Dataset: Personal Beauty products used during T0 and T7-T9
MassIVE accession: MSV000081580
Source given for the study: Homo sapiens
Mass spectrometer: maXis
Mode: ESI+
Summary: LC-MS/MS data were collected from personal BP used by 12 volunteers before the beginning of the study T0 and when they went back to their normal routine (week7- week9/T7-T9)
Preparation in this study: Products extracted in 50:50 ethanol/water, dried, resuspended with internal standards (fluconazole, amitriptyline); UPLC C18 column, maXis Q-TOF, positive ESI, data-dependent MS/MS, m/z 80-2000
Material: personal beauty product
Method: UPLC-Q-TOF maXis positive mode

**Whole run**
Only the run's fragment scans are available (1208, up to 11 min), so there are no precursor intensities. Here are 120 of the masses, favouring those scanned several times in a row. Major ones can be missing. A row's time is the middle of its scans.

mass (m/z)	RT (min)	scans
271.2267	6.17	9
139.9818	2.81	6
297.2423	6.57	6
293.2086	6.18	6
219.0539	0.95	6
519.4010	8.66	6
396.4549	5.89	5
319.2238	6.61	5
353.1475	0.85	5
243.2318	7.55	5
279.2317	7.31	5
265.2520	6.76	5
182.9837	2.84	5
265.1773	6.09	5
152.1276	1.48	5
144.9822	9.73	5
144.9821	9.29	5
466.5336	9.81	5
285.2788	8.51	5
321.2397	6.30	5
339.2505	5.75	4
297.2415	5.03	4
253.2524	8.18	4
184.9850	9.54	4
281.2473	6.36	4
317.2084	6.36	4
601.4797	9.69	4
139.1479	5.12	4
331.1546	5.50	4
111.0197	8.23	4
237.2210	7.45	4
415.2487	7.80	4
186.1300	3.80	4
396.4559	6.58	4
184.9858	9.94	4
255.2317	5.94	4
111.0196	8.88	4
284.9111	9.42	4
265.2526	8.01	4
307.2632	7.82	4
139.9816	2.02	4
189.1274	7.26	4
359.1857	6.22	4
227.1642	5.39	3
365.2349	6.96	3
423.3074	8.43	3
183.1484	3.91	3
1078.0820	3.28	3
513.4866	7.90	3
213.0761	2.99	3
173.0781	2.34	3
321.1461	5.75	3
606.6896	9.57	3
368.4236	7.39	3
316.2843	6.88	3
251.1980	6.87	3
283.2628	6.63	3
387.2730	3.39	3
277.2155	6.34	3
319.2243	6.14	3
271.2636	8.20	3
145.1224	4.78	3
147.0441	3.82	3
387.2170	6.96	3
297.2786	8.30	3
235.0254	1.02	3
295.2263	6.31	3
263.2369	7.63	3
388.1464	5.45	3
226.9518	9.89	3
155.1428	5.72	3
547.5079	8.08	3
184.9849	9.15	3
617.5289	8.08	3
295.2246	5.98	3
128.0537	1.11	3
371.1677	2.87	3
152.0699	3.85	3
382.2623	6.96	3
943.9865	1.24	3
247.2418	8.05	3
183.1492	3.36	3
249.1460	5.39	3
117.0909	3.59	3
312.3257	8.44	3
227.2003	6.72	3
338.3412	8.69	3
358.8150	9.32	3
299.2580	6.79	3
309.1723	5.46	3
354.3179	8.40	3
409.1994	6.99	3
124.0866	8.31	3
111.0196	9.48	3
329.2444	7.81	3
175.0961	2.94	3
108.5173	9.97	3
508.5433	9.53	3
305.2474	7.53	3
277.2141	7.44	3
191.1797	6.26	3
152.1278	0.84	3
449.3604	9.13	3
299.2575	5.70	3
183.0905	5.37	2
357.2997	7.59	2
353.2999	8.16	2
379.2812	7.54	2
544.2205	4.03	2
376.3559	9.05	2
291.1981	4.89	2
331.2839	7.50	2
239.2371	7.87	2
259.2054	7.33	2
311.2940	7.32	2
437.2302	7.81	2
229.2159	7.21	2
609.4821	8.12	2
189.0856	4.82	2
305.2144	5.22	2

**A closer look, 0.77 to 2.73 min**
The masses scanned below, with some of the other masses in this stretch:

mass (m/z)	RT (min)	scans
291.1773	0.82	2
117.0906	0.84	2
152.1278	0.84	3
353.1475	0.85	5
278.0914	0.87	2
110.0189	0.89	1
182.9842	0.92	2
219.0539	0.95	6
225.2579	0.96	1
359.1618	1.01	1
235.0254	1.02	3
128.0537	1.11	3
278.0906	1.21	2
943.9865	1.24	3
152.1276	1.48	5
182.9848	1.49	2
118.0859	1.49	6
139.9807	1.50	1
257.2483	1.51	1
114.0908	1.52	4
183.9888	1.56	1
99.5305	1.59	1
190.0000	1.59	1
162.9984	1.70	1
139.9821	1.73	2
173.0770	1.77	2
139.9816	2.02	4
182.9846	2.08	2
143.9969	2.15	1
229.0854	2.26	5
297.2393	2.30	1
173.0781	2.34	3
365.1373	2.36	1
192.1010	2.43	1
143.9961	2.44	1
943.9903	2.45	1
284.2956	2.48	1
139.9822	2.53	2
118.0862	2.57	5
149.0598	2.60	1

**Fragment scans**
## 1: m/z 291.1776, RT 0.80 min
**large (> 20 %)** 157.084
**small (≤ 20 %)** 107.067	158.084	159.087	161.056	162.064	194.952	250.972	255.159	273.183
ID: The ion is C12H28NaO6+. Another ion of the same compound would help confirm this. Confidence 0.96.
Assigned peaks:
- m/z 157.084 C6H14NaO3+

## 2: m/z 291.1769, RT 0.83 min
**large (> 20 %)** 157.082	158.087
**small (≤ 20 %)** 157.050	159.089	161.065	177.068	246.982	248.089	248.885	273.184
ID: The ion is C12H28NaO6+. Another ion of the same compound would help confirm this. Much of the strong signal is not assigned to this ion.

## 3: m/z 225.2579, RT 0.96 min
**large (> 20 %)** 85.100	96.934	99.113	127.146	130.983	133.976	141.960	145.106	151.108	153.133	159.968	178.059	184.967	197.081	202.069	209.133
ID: Tentative composition C16H33+. The call may need more than this one scan. Much of the strong signal is not assigned to this ion.

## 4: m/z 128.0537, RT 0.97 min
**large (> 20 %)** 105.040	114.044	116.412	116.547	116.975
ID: Tentative composition C6H10NS+. A better scan would help confirm this. Much of the strong signal is not assigned to this ion.

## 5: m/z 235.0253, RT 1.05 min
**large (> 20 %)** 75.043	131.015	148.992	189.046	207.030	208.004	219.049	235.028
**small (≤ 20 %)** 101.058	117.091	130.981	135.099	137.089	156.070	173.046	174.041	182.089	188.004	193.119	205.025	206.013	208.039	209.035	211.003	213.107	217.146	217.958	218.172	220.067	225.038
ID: Neutral losses: CO to 207.030. By mass alone: 75.043 C3H7O2+.

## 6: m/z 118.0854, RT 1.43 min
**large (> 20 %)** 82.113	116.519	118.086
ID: Tentative composition C5H12NO2+. A better scan would help confirm this.

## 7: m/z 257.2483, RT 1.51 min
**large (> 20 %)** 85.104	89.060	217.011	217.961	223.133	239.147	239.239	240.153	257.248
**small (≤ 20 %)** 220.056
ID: Ion C16H33O2+, likely [M+H]+ of C16H32O2; structure open.

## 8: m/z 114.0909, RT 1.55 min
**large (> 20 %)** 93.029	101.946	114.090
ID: The ion is C6H12NO+. A better scan would help confirm this.

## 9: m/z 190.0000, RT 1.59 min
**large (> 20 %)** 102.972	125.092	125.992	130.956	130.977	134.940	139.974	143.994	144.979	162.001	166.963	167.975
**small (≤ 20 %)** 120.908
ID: Neutral losses: CH3NO to 144.979, CH2O2 to 143.994.

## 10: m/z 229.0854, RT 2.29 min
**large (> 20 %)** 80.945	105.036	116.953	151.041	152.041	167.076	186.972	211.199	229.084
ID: Ion C14H13O3+, likely [M+H]+ of C14H12O3; structure open. Much of the strong signal is not assigned to this ion.

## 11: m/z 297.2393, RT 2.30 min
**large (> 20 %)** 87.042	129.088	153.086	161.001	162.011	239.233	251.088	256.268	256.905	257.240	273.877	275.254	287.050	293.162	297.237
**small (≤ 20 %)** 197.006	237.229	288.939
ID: Tentative composition C16H34NaO3+. Another ion of the same compound would help confirm this. Much of the strong signal is not assigned to this ion.

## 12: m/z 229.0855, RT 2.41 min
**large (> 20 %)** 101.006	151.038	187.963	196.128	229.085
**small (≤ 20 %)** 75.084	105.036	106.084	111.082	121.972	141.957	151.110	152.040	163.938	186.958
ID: Ion C14H13O3+, likely [M+H]+ of C14H12O3; structure open.

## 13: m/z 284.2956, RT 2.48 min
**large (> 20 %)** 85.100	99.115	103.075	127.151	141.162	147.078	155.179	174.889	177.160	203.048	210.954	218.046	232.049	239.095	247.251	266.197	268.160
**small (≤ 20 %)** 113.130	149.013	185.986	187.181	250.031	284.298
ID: The ion is C18H38NO+. Much of the strong signal is not assigned to this ion.

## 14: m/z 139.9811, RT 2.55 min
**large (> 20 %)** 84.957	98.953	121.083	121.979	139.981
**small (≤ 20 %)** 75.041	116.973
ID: Reads as inorganic or metal-containing ion. A better scan would help confirm this. Confidence 0.58.

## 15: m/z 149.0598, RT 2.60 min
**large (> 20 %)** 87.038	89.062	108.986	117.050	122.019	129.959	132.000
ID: Tentative composition C9H9O2+. Much of the strong signal is not assigned to this ion.

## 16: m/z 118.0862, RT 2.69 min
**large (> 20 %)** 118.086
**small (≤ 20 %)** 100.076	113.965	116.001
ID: The ion is C5H12NO2+.

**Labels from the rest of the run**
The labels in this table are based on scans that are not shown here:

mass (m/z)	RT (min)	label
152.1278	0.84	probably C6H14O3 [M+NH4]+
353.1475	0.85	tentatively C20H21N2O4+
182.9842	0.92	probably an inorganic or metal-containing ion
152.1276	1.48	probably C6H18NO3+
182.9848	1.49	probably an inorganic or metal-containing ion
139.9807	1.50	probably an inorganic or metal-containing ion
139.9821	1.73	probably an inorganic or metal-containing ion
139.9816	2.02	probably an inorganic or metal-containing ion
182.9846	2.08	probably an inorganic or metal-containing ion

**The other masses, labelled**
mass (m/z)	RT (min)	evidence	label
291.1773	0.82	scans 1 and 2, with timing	probably [2M+Na]+ of the molecule that gives 152.1278 (C6H14O3)
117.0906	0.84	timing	probably [M+H-H2O]+ of the molecule that gives 152.1278 (C6H14O3)
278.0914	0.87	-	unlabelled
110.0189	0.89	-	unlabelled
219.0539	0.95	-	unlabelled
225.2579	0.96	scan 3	tentatively C16H33+ (the spectrum may be mixed)
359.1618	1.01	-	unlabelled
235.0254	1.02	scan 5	unlabelled
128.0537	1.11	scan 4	tentatively C6H10NS+ (the spectrum may be mixed)
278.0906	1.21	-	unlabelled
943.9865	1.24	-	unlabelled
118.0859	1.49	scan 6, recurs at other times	tentatively C5H12NO2+ (perhaps background, or a peak's tail)
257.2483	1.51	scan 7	probably C16H32O2 [M+H]+
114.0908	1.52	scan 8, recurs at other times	probably C6H12NO+ (perhaps background, or a peak's tail)
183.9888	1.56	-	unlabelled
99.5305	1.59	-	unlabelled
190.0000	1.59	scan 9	unlabelled
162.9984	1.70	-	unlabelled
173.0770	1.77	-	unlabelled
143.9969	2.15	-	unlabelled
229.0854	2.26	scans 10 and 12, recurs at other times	probably C14H12O3 [M+H]+ (the spectrum may be mixed) (perhaps background, or a peak's tail)
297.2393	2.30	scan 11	tentatively C16H34NaO3+ (the spectrum may be mixed)
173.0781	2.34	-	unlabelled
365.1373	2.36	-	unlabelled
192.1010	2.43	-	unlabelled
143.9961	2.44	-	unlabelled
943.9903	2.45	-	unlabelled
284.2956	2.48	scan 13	probably C18H38NO+ (the spectrum may be mixed)
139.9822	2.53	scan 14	probably an inorganic or metal-containing ion
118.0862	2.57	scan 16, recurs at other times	probably C5H12NO2+ (perhaps background, or a peak's tail)
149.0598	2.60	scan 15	tentatively C9H9O2+ (the spectrum may be mixed)

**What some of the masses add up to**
- At 0.84 min, 3 masses probably come from one molecule, C6H14O3: 152.1278 [M+NH4]+, 117.0906 [M+H-H2O]+ and 291.1773 [2M+Na]+.